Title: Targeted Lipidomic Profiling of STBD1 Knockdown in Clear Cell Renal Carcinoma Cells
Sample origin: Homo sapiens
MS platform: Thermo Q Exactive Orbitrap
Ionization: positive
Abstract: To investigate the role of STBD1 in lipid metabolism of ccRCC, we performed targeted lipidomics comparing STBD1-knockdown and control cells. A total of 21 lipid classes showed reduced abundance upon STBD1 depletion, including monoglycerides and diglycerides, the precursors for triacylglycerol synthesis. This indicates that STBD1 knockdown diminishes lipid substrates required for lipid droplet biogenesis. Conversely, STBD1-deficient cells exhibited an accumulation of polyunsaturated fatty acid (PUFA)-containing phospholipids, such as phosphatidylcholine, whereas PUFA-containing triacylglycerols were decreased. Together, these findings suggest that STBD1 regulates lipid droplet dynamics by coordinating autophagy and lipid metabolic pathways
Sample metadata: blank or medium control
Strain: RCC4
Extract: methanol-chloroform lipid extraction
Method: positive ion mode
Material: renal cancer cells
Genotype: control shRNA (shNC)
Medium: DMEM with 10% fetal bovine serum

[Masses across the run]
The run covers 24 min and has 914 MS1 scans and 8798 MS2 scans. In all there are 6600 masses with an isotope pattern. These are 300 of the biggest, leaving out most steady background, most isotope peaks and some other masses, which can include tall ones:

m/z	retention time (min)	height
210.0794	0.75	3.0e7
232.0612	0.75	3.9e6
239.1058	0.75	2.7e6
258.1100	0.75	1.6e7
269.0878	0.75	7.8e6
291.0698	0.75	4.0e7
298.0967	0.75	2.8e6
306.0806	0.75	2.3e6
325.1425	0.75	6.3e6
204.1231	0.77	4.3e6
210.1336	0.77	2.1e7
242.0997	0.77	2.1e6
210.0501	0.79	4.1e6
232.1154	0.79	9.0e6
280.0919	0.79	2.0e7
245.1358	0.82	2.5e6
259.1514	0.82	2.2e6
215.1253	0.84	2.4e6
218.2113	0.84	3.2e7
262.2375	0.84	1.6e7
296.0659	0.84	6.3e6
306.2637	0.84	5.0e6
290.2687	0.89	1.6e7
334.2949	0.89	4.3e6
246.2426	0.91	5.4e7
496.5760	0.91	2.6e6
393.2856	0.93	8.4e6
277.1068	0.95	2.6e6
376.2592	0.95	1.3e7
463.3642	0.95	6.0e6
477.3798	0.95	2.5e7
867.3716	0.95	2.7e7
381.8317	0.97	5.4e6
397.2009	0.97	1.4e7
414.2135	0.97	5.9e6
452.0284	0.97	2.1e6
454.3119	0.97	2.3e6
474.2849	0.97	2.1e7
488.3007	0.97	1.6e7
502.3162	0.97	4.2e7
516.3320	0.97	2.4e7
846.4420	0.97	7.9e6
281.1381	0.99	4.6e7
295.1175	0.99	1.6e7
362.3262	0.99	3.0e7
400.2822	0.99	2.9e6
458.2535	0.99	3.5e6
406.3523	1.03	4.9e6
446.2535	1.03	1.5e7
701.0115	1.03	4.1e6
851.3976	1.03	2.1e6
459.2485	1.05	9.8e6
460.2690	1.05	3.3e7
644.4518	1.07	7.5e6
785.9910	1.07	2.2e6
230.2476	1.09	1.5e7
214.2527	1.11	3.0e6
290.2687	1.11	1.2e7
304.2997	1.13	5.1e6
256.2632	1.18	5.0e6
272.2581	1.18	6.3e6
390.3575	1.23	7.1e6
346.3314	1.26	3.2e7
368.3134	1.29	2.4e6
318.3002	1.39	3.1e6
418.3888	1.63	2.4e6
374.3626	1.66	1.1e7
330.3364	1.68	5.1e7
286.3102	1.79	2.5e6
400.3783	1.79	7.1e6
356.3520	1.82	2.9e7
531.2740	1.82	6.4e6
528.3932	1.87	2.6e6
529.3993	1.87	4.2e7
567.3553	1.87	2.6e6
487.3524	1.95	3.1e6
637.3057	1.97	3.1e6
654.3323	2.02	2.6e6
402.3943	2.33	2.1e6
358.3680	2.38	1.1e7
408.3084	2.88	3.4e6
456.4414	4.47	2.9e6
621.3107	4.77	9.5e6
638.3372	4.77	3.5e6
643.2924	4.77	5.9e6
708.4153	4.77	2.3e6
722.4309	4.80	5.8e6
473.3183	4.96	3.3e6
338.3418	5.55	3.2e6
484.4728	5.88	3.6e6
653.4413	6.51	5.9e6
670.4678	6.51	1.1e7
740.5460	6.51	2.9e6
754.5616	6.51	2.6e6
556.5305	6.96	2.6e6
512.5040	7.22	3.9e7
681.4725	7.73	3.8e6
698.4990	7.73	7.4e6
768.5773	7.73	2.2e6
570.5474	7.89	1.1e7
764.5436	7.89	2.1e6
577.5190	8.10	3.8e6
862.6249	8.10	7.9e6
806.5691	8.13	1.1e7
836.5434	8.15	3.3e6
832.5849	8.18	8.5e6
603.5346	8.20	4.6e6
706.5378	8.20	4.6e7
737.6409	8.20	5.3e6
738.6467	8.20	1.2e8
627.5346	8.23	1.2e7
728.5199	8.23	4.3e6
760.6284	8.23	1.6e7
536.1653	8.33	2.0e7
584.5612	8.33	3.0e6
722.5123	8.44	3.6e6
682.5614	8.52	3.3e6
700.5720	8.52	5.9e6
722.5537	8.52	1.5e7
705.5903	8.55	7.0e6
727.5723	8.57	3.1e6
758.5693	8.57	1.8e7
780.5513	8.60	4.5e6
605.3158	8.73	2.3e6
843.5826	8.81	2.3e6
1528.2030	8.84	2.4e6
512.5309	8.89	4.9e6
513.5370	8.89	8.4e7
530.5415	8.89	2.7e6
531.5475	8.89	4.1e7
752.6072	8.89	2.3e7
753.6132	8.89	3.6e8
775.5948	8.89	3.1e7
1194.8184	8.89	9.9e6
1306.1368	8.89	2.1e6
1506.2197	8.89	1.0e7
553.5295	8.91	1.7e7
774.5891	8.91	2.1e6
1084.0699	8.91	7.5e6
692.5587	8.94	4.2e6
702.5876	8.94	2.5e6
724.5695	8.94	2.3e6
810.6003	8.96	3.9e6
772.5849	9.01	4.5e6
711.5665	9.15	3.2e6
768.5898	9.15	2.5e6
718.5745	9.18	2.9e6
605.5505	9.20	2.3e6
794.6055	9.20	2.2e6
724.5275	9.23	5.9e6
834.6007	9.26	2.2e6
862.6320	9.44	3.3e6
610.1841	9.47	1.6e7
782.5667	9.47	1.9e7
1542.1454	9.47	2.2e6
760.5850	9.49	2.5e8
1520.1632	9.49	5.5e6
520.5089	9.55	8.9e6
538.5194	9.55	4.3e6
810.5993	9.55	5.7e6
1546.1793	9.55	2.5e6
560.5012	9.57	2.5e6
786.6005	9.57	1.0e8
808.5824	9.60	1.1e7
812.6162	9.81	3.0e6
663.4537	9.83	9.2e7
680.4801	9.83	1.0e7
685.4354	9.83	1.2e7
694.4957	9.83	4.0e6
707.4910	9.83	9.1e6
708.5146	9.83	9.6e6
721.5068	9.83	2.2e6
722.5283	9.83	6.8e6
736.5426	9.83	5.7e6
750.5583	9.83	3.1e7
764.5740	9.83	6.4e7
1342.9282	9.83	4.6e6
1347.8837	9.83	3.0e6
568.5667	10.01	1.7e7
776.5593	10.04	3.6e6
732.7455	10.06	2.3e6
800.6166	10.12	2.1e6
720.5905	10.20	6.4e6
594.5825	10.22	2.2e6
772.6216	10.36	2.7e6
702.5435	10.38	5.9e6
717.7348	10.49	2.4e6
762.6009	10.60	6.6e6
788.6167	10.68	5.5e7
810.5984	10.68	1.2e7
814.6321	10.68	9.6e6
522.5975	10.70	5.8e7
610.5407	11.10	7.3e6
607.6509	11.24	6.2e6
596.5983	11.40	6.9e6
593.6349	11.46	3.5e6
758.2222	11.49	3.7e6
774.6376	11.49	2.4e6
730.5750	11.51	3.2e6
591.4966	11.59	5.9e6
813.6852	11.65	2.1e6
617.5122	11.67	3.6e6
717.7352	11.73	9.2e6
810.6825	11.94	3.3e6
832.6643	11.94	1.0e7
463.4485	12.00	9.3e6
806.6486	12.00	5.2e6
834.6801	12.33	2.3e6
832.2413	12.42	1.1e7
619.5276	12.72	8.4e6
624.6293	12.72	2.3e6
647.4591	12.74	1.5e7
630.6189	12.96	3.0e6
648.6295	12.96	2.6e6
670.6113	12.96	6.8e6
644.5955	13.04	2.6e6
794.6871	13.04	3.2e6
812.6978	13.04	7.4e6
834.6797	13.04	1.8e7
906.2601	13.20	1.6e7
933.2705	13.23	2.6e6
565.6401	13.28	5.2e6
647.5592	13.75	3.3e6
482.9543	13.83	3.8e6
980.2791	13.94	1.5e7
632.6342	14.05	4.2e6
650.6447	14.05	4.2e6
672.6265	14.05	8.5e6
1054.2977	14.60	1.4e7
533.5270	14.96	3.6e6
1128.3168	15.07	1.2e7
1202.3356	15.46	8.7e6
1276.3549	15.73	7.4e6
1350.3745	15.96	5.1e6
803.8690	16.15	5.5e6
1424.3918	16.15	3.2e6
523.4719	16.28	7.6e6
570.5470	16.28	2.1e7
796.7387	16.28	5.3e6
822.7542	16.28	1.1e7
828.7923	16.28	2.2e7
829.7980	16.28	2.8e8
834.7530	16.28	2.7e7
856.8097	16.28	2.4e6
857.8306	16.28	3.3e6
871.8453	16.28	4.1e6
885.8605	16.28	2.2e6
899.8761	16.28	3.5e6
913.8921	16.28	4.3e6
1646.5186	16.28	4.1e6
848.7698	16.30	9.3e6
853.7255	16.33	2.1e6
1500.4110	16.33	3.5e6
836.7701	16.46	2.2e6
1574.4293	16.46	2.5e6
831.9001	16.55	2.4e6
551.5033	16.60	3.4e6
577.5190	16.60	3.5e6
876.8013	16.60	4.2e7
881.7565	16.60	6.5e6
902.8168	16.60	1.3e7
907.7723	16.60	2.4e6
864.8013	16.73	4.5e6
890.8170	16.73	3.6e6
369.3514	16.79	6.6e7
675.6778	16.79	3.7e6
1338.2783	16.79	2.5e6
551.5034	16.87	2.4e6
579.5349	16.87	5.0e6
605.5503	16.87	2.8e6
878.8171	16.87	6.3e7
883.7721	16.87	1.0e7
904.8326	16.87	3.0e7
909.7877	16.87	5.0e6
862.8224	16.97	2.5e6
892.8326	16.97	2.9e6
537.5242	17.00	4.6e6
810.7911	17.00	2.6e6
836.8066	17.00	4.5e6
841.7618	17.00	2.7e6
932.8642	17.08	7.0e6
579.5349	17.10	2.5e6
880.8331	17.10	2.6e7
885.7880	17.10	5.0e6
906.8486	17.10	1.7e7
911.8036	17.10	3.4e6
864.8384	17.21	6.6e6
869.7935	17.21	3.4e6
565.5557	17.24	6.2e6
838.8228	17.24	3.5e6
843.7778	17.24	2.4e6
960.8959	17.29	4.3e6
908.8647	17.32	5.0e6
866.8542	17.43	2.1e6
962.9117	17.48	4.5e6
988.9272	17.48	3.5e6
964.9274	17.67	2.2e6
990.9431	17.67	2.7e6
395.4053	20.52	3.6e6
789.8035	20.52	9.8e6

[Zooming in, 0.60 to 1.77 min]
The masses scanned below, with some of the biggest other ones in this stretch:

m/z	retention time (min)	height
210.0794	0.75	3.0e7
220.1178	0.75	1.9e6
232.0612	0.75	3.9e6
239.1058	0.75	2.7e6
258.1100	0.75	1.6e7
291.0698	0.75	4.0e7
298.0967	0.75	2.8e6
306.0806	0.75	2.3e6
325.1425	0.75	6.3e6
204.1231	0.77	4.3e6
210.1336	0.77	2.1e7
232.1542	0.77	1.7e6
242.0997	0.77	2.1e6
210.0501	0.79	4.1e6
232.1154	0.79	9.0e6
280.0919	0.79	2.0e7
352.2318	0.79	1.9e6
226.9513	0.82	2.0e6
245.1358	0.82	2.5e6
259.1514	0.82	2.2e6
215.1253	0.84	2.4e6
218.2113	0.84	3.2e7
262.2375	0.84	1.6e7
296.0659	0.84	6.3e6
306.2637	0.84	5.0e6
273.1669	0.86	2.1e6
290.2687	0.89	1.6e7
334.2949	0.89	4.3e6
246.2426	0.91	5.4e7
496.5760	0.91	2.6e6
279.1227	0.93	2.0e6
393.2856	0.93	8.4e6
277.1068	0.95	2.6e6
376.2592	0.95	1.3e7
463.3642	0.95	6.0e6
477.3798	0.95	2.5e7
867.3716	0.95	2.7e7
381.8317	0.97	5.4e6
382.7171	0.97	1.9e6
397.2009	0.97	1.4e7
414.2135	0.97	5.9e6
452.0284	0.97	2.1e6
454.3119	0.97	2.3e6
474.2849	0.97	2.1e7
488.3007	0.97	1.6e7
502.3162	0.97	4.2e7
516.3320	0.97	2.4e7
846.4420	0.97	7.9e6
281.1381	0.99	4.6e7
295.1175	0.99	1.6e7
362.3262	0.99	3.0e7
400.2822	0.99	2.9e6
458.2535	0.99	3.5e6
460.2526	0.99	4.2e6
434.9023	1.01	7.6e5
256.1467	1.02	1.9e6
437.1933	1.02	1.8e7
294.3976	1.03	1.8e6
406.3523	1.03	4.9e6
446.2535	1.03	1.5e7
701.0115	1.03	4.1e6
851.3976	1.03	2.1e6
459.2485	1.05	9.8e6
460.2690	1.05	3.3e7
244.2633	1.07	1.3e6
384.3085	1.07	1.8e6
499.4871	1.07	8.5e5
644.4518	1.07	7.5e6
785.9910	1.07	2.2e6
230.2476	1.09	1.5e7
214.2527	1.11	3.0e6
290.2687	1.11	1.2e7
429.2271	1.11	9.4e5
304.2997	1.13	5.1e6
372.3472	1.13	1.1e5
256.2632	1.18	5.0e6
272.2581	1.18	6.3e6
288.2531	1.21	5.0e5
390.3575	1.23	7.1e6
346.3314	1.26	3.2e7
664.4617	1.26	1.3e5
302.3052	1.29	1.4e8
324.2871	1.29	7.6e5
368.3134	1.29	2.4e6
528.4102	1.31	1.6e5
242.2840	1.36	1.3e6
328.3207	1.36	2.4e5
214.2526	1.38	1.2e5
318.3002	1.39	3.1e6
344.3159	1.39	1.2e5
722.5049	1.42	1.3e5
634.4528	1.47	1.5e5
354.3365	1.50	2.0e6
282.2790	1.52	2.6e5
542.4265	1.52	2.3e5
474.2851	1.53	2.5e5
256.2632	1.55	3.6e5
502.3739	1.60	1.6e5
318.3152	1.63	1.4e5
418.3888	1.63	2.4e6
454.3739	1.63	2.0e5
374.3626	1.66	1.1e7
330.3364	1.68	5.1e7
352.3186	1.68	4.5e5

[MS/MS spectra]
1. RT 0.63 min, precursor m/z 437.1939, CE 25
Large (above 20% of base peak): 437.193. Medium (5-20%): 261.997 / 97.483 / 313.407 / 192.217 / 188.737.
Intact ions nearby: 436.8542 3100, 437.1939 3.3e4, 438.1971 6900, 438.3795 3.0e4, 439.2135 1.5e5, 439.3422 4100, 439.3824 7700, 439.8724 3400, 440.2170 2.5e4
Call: Ion formula probably C24H30NaO6+. This ion alone may not settle the call.

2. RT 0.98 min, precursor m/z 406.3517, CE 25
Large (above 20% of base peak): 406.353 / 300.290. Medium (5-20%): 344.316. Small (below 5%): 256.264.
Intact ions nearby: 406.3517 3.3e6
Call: Ion formula C22H48NO5+; adduct and structure open.

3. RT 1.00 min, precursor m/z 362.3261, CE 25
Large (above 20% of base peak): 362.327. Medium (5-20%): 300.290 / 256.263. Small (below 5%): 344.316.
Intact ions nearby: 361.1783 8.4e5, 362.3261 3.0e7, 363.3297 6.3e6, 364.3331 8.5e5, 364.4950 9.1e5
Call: Ion formula C20H44NO4+; adduct and structure open.

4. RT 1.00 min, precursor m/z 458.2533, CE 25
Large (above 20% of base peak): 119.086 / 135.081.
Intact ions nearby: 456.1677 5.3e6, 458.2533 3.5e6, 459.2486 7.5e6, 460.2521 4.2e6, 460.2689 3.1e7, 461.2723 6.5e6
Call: Formula candidates: C26H36NO6+ 0.82. Assuming C26H36NO6+: fragments: 135.081 C9H11O+, 119.086 C9H11+.

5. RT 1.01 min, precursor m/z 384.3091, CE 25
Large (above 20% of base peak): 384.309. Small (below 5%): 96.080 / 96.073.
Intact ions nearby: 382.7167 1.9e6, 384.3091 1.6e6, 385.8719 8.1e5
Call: Ion C20H43NNaO4+, likely [M+Na]+ of C20H43NO4; structure open. Likely class: Organonitrogen compounds. This ion alone may not settle the call.
Peaks:
  384.309 C20H43NNaO4+ (precursor)
  96.080 C4H11NNa+

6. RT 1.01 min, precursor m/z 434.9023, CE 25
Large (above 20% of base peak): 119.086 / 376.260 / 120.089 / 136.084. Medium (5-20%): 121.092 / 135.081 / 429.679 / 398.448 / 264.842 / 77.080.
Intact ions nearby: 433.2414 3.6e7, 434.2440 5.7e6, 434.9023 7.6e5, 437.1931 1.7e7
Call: Small ions: 135.081 C9H11O+, 119.086 C9H11+.

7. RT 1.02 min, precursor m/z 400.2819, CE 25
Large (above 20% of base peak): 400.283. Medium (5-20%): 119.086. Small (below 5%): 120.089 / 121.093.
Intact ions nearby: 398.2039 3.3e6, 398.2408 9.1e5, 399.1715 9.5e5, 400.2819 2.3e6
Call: Ion C20H43KNO4+, likely [M+K]+ of C20H43NO4; structure open. Likely class: Organonitrogen compounds. This ion alone may not settle the call.
Peaks:
  400.283 C20H43KNO4+ (precursor)
  119.086 C9H11+

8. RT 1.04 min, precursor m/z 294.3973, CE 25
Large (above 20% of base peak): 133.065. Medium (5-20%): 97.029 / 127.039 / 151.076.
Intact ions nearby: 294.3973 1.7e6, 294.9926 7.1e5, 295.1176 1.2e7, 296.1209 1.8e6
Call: No confident match or formula.

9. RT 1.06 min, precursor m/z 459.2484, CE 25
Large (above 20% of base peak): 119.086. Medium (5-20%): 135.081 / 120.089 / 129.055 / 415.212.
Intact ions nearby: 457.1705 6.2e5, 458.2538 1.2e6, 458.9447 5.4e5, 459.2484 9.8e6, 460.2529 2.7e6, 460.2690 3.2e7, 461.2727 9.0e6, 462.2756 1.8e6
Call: Small ions: 129.055 C6H9O3+, 119.086 C9H11+.

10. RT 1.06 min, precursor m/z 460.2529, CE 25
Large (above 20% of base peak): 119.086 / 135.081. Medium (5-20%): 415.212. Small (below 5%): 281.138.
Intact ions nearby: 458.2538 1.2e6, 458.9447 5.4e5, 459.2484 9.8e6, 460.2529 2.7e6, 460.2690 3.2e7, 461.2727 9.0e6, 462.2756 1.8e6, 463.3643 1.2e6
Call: Small ions: 135.081 C9H11O+, 119.086 C9H11+. The spectrum may be mixed.

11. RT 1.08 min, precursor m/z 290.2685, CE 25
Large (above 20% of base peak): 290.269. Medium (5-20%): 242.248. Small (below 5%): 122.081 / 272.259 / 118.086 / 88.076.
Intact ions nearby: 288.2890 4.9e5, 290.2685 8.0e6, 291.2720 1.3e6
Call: Ion C16H36NO3+, likely [M+H]+ of C16H35NO3; structure open.

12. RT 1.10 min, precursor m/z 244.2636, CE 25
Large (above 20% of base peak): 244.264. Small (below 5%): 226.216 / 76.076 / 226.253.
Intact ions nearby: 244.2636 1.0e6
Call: Ion formula probably C15H34NO+.

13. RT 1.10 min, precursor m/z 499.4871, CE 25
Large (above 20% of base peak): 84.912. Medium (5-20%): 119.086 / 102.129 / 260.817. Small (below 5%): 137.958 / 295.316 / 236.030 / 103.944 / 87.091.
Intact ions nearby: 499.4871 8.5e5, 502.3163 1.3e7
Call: Small ions: 119.086 C9H11+, 102.129 C6H16N+.

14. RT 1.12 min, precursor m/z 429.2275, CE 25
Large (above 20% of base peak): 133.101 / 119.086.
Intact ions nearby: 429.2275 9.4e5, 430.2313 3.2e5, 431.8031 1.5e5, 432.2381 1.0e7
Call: Ion formula C25H33O6+; adduct and structure open. A better scan would help confirm this.
Peaks:
  133.101 C10H13+
  119.086 C9H11+

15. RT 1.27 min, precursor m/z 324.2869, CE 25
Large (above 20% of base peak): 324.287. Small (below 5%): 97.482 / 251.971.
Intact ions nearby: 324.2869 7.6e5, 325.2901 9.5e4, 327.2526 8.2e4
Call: Ion formula C18H39NNaO2+; adduct and structure open. This ion alone may not settle the call.

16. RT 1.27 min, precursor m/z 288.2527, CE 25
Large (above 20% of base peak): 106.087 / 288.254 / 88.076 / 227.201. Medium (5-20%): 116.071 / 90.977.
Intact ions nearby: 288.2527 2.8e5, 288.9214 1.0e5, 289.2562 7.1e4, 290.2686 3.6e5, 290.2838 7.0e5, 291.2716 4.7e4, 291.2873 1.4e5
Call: [M+H]+ of C16H33NO3: Lauryl diethanolamide, CCCCCCCCCCCC(=O)N(CCO)CCO, or an isomer much like it. Likely class: Fatty Acyls.
Peaks:
  288.254 C16H34NO3+ (precursor)
  227.201 C14H27O2+ (C2H7NO lost)
  116.071 C5H10NO2+ (C11H24O lost)
  106.087 C4H12NO2+ (C12H22O lost)
  88.076 C4H10NO+
Candidates for C16H33NO3 [M+H]+, with the chance of each:
  Lauryl diethanolamide, CCCCCCCCCCCC(=O)N(CCO)CCO (0.16)
  other (0.84)

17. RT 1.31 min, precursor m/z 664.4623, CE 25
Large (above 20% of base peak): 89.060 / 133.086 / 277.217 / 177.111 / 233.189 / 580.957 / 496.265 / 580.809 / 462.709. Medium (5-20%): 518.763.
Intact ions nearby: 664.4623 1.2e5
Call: Ion C34H66NO11+, likely [M+NH4]+ of C34H62O11; structure open.
Peaks:
  277.217 C18H29O2+
  133.086 C6H13O3+
  89.060 C4H9O2+
Candidates for C34H62O11 [M+NH4]+, with the chance of each:
  CCCCCCCCc1ccc(OCCOCCOCCOCCOCCOCCOCCOCCOCCOCCO)cc1 (0.09)
  Oxtoxynol-10, CC(C)(C)CC(C)(C)c1ccc(OCCOCCOCCOCCOCCOCCOCCOCCOCCOCCO)cc1 (0.04)
  CC(C)(C)c1ccc(OCCOCCOCCOCCOCCOCCOCCOCCOCCOCCO)c(C(C)(C)C)c1 (0.04)
  other (0.83)

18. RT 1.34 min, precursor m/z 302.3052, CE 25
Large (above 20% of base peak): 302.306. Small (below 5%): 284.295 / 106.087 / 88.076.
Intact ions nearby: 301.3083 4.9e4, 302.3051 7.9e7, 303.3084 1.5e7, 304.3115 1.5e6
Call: Ion formula C18H40NO2+; adduct and structure open.

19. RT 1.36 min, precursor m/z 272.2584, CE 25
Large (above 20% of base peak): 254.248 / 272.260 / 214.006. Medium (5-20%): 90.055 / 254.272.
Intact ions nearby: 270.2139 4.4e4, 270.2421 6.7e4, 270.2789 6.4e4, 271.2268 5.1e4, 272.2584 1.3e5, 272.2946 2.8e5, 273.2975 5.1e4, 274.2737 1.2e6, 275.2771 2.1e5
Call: Ion formula C16H34NO2+; adduct and structure open.
Peaks:
  272.260 C16H34NO2+ (precursor)
  254.248 C16H32NO+ (H2O lost)
  90.055 C3H8NO2+ (C13H26 lost)
Candidates for C16H33NO2 [M+H]+, with the chance of each:
  3-dehydrohexadecasphinganine, CCCCCCCCCCCCCC(=O)C(N)CO (0.13)
  other (0.87)

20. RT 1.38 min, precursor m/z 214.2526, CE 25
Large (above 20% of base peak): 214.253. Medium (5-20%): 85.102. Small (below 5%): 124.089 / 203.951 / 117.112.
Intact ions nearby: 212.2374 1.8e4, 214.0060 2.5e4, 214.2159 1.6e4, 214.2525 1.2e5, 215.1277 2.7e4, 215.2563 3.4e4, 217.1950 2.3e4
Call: Ion formula C14H32N+; adduct and structure open. Likely class: Organonitrogen compounds.
Peaks:
  214.253 C14H32N+ (precursor)
  85.102 C6H13+ (C8H19N lost)

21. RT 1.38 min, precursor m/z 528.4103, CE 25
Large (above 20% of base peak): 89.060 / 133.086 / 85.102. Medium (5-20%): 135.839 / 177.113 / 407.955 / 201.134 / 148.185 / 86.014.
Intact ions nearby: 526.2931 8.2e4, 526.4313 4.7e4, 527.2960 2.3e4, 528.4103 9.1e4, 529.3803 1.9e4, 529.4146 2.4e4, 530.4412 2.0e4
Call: Ion C26H58NO9+, likely [M+NH4]+ of C26H54O9; structure open. Likely class: Organooxygen compounds.
Peaks:
  177.113 C8H17O4+
  133.086 C6H13O3+
  89.060 C4H9O2+
  85.102 C6H13+
Candidates for C26H54O9 [M+NH4]+, with the chance of each:
  CCCCCCCCCCOCCOCCOCCOCCOCCOCCOCCOCCO (0.47)
  CC(C)CCCCCCCOCCOCCOCCOCCOCCOCCOCCOCCO (0.08)
  CCCCCC(CCC)COCCOCCOCCOCCOCCOCCOCCOCCO (0.04)
  other (0.41)

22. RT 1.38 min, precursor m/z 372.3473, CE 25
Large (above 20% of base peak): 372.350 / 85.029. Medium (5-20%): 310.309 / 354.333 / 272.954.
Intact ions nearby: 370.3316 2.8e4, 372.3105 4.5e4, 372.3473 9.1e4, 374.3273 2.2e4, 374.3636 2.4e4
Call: Ion formula probably C22H46NO3+.
Peaks:
  372.350 C22H46NO3+ (precursor)
  85.029 C4H5O2+

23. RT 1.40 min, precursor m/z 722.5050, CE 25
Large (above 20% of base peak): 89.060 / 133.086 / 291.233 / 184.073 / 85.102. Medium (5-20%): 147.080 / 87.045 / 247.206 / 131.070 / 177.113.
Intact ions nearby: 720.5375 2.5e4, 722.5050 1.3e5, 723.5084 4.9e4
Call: Tentatively CCCCCCCCCc1ccc(OCCOCCOCCOCCOCCOCCOCCOCCOCCOCCOCCO)cc1 or a related isomer (C37H68O12, [M+NH4]+). Likely class: Phenol ethers.
Peaks:
  291.233 C19H31O2+
  247.206 C17H27O+
  177.113 C8H17O4+
  147.080 C10H11O+
  133.086 C6H13O3+
  131.070 C6H11O3+
  89.060 C4H9O2+
  87.045 C4H7O2+
  85.102 C6H13+
Candidates for C37H68O12 [M+NH4]+, with the chance of each:
  CCCCCCCCCc1ccc(OCCOCCOCCOCCOCCOCCOCCOCCOCCOCCOCCO)cc1 (0.37)
  CCCCCCC(C)(C)c1ccc(OCCOCCOCCOCCOCCOCCOCCOCCOCCOCCOCCO)cc1 (0.11)
  CCC(C)CCC(CC)c1ccc(OCCOCCOCCOCCOCCOCCOCCOCCOCCOCCOCCO)cc1 (0.06)
  other (0.46)

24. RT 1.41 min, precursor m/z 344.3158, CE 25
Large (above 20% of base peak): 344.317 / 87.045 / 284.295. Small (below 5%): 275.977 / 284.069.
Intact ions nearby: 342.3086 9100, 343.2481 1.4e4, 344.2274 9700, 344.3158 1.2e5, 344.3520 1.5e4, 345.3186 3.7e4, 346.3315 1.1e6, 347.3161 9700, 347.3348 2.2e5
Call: Ion formula C20H42NO3+; adduct and structure open.
Peaks:
  344.317 C20H42NO3+ (precursor)
  284.295 C18H38NO+ (C2H4O2 lost)
  87.045 C4H7O2+

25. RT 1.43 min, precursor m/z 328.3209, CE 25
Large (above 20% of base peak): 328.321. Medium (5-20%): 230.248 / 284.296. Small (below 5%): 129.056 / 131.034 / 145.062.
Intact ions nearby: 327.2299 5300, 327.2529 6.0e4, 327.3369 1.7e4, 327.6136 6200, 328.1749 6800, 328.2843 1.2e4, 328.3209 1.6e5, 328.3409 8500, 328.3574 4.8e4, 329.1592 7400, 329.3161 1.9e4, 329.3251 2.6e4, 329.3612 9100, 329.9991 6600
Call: Ion formula C20H42NO2+; adduct and structure open.
Peaks:
  328.321 C20H42NO2+ (precursor)
  284.296 C18H38NO+ (C2H4O lost)
  230.248 C14H32NO+ (C6H10O lost)

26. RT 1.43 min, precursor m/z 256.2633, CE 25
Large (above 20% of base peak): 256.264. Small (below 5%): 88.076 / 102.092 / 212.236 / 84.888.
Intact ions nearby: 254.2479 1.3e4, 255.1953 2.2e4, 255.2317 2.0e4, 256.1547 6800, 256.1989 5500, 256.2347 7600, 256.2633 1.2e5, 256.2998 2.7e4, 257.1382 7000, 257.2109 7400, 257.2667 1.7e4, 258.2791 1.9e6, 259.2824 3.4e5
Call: Ion formula C16H34NO+; adduct and structure open.
Peaks:
  256.264 C16H34NO+ (precursor)
  102.092 C5H12NO+ (C11H22 lost)
  88.076 C4H10NO+ (C12H24 lost)
Candidates for C16H35NO2 [M+H-H2O]+, with the chance of each:
  Lauryldiethanolamine, CCCCCCCCCCCCN(CCO)CCO (0.22)
  other (0.78)

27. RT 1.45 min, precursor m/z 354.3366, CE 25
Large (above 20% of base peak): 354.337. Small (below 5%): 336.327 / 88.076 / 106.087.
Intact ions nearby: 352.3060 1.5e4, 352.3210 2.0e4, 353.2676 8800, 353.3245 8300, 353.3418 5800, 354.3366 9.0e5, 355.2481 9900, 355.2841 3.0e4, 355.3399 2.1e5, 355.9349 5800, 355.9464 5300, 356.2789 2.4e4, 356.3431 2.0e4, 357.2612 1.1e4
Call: Ion formula C22H44NO2+; adduct and structure open.
Peaks:
  354.337 C22H44NO2+ (precursor)
  336.327 C22H42NO+ (H2O lost)
  106.087 C4H12NO2+
  88.076 C4H10NO+

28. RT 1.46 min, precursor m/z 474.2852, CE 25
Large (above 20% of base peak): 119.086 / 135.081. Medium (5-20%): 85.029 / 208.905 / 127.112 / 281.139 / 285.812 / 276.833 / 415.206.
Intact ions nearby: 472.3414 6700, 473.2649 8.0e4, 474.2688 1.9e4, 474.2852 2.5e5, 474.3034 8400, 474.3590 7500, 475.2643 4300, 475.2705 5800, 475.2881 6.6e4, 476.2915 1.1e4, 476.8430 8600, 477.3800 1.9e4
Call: Ion formula C27H40NO6+; adduct and structure open.
Peaks:
  135.081 C9H11O+
  127.112 C8H15O+
  119.086 C9H11+
  85.029 C4H5O2+

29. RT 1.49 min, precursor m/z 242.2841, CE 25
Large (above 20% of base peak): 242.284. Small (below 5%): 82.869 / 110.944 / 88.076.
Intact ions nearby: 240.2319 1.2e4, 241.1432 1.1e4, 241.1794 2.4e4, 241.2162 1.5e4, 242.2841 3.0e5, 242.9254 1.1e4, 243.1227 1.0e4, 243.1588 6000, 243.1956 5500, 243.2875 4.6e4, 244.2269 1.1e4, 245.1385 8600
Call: Ion formula C16H36N+; adduct and structure open.

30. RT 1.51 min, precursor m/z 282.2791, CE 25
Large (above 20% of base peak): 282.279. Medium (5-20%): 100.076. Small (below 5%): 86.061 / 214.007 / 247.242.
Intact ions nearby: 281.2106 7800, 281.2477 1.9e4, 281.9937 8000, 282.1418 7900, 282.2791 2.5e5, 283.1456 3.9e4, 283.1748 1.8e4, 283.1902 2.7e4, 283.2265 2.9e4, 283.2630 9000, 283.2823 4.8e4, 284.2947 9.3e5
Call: Ion formula C18H36NO+; adduct and structure open. May be an in-source fragment.
Peaks:
  282.279 C18H36NO+ (precursor)
  100.076 C5H10NO+ (C13H26 lost)
  86.061 C4H8NO+ (C14H28 lost)

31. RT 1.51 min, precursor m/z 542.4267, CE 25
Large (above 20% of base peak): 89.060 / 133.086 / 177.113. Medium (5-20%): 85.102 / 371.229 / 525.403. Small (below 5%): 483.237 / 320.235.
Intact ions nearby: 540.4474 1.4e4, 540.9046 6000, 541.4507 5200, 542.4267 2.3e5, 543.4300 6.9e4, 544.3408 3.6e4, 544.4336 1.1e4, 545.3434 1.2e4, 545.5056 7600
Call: Ion C27H60NO9+, likely [M+NH4]+ of C27H56O9; structure open. Likely class: Organooxygen compounds.
Peaks:
  525.403 C27H57O9+ (NH3 lost)
  371.229 C16H35O9+ (C11H25N lost)
  177.113 C8H17O4+
  133.086 C6H13O3+
  89.060 C4H9O2+
  85.102 C6H13+
Candidates for C27H56O9 [M+NH4]+, with the chance of each:
  CCCCCCCCCCCOCCOCCOCCOCCOCCOCCOCCOCCO (0.18)
  CCCCCCCCCC(C)OCCOCCOCCOCCOCCOCCOCCOCCO (in silico) (0.10)
  CCCCCCCCC(CC)OCCOCCOCCOCCOCCOCCOCCOCCO (in silico) (0.04)
  other (0.68)

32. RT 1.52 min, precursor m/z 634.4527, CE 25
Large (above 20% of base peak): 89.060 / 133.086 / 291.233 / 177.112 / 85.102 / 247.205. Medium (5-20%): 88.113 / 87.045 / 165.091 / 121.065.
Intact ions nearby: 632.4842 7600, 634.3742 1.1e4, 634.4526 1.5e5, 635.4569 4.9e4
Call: Ion formula C33H64NO10+; adduct and structure open. Likely class: Phenol ethers.
Peaks:
  291.233 C19H31O2+
  177.112 C8H17O4+
  165.091 C10H13O2+
  133.086 C6H13O3+
  121.065 C8H9O+
  89.060 C4H9O2+
  87.045 C4H7O2+
  85.102 C6H13+

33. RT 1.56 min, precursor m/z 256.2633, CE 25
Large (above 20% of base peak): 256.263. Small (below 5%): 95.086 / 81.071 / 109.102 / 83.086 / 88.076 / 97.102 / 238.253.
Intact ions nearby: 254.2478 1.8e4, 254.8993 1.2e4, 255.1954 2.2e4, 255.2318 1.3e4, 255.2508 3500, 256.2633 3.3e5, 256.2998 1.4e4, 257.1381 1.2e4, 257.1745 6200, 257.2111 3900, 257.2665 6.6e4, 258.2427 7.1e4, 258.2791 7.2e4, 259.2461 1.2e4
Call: Ion formula C16H34NO+; adduct and structure open.
Peaks:
  256.263 C16H34NO+ (precursor)
  109.102 C8H13+
  97.102 C7H13+ (C9H21NO lost)
  95.086 C7H11+
  88.076 C4H10NO+ (C12H24 lost)
  83.086 C6H11+ (C10H23NO lost)
  81.071 C6H9+

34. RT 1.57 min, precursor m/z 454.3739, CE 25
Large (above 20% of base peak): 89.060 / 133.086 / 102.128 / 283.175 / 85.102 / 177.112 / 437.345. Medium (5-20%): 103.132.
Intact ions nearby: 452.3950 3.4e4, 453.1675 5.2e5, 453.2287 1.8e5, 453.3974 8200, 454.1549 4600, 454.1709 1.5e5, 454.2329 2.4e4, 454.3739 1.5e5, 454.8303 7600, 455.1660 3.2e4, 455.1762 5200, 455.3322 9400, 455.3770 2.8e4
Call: Ion formula C23H52NO7+; adduct and structure open. Likely class: Organooxygen compounds.
Peaks:
  177.112 C8H17O4+
  133.086 C6H13O3+
  89.060 C4H9O2+
  85.102 C6H13+

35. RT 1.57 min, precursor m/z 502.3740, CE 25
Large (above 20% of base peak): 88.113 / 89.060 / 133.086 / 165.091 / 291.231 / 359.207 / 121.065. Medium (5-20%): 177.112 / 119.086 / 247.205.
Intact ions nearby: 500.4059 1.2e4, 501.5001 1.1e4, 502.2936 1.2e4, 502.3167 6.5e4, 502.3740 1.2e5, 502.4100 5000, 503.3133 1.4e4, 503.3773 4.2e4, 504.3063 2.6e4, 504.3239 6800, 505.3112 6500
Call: Ion formula C27H52NO7+; adduct and structure open.
Peaks:
  359.207 C18H31O7+ (C9H21N lost)
  165.091 C10H13O2+
  121.065 C8H9O+
  119.086 C9H11+

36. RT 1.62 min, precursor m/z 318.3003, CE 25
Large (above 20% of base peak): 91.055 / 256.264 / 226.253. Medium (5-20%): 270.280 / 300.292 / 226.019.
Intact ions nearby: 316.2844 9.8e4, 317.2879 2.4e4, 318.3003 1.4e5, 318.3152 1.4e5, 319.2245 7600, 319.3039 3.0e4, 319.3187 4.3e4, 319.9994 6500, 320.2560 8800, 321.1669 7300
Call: Ion C18H40NO3+, likely [M+H]+ of C18H39NO3; structure open.
Peaks:
  300.292 C18H38NO2+ (H2O lost)
  270.280 C17H36NO+ (CH4O2 lost)
  256.264 C16H34NO+ (C2H6O2 lost)
  91.055 C7H7+

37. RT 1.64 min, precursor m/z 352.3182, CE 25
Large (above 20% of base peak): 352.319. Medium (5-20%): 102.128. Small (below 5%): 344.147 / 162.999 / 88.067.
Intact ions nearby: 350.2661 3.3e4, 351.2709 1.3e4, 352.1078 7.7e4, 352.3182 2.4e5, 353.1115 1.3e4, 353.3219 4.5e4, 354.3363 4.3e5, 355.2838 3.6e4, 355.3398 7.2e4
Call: Ion formula C20H43NNaO2+; adduct and structure open. This ion alone may not settle the call.
Peaks:
  352.319 C20H43NNaO2+ (precursor)
  102.128 C6H16N+

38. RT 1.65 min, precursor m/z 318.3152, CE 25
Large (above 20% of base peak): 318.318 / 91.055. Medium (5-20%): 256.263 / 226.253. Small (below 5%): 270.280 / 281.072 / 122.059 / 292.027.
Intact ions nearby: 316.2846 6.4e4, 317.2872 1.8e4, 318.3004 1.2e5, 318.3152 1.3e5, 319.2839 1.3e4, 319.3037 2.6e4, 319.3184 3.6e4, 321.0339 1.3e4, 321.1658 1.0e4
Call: Ion formula C22H40N+; adduct and structure open. Likely class: Benzene and substituted derivatives.
Peaks:
  318.318 C22H40N+ (precursor)
  226.253 C15H32N+ (C7H8 lost)
  91.055 C7H7+

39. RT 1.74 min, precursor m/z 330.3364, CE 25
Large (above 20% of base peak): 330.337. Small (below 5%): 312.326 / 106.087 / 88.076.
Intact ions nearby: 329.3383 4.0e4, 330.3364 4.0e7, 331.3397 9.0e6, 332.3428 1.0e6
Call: Ion formula C20H44NO2+; adduct and structure open.
Peaks:
  330.337 C20H44NO2+ (precursor)
  312.326 C20H42NO+ (H2O lost)

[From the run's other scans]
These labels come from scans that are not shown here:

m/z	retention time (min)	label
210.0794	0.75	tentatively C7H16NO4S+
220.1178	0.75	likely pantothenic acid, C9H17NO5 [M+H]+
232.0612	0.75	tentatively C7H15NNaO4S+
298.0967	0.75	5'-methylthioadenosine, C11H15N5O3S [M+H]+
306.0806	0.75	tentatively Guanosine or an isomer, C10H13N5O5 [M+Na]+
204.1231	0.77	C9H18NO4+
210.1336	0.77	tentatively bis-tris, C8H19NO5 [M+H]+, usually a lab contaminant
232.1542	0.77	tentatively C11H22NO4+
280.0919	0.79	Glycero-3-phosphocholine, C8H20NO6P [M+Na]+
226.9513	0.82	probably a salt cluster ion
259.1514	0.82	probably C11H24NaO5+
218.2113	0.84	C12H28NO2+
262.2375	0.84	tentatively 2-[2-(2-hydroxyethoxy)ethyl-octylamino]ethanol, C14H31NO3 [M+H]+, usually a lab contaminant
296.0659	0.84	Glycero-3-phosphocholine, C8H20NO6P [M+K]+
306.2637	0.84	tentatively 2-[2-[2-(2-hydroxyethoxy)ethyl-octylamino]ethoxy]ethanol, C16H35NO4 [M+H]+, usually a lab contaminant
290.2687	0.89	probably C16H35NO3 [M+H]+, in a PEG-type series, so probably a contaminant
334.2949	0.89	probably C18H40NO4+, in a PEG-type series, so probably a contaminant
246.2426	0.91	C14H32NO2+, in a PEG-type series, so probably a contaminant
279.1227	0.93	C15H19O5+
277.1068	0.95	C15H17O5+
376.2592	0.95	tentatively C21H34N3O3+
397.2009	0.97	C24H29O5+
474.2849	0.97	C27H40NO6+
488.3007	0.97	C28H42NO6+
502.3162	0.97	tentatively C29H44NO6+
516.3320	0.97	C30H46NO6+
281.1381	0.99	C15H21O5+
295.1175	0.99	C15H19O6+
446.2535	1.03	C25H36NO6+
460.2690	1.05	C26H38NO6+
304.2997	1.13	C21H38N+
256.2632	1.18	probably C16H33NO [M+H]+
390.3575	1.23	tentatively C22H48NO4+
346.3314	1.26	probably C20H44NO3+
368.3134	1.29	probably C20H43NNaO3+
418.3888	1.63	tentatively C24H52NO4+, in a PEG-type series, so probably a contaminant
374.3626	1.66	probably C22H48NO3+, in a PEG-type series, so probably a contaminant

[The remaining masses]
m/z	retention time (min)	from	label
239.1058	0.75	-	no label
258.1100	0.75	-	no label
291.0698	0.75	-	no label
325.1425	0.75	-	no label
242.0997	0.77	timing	probably [M+Na]+ of the molecule that gives 220.1178 (likely pantothenic acid)
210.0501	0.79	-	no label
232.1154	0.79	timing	probably [M+Na]+ of the molecule that gives 210.1336 (tentatively bis-tris), usually a lab contaminant
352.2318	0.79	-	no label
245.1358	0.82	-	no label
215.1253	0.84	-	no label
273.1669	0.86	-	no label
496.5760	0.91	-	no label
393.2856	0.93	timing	probably [M+NH4]+ of the molecule that gives 376.2592 (tentatively C21H33N3O3)
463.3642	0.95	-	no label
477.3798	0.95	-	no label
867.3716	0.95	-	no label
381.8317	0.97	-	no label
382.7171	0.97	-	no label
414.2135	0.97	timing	probably [M+K]+ of the molecule that gives 376.2592 (tentatively C21H33N3O3)
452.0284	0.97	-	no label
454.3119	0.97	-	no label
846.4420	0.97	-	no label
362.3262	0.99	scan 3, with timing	probably [M+H]+ of the molecule that gives 400.2822 (C20H43NO4)
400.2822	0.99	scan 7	probably C20H43NO4 [M+K]+
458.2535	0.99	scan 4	no label
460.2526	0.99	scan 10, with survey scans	probably an isotope peak of 459.2485
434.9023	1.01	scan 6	no label
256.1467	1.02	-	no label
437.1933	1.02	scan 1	tentatively C24H30NaO6+
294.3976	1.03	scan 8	no label
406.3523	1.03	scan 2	probably C22H48NO5+
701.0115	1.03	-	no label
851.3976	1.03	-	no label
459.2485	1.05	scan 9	no label
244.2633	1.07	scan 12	tentatively C15H34NO+
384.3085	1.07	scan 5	probably C20H43NO4 [M+Na]+
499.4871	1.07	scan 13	no label
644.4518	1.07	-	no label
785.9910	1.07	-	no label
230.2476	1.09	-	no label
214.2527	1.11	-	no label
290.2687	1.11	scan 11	probably C16H35NO3 [M+H]+, in a PEG-type series, so probably a contaminant
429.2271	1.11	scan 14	probably C25H33O6+
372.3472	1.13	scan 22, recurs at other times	tentatively C22H46NO3+ (perhaps background, or a peak's tail)
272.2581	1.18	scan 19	C16H34NO2+
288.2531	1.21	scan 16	Lauryl diethanolamide or an isomer, C16H33NO3 [M+H]+, usually a lab contaminant
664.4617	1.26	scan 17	probably C34H62O11 [M+NH4]+
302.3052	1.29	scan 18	C18H40NO2+
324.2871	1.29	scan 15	probably C18H39NNaO2+
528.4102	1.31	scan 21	probably C26H54O9 [M+NH4]+
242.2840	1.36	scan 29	probably C16H36N+, in a PEG-type series, so probably a contaminant
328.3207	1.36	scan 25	C20H42NO2+
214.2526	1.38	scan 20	C14H32N+
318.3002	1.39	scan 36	probably C18H39NO3 [M+H]+
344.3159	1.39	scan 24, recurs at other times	C20H42NO3+ (perhaps background, or a peak's tail)
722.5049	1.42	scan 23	tentatively CCCCCCCCCc1ccc(OCCOCCOCCOCCOCCOCCOCCOCCOCCOCCOCCO)cc1 or an isomer, C37H68O12 [M+NH4]+, usually a lab contaminant
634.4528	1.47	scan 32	C33H64NO10+
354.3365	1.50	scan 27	C22H44NO2+
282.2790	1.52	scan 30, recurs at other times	C18H36NO+ (perhaps background, or a peak's tail)
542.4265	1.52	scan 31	probably C27H56O9 [M+NH4]+
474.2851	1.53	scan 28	C27H40NO6+
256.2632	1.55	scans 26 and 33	C16H34NO+
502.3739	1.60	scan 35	C27H52NO7+
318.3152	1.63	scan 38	C22H40N+
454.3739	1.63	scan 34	C23H52NO7+
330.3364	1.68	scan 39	C20H44NO2+, in a PEG-type series, so probably a contaminant
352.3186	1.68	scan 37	probably C20H43NNaO2+

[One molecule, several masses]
- At 0.75 min, 2 masses probably come from one molecule, likely pantothenic acid (C9H17NO5): 220.1178 [M+H]+ and 242.0997 [M+Na]+.
- At 0.77 min, 2 masses probably come from one molecule, tentatively bis-tris (C8H19NO5), usually a lab contaminant: 210.1336 [M+H]+ and 232.1154 [M+Na]+.
- At 0.95 min, 3 masses probably come from one molecule, C21H33N3O3: 376.2592 [M+H]+, 393.2856 [M+NH4]+ and 414.2135 [M+K]+.
- At 0.99 min, 2 masses probably come from one molecule, C20H43NO4: 400.2822 [M+K]+ and 362.3262 [M+H]+.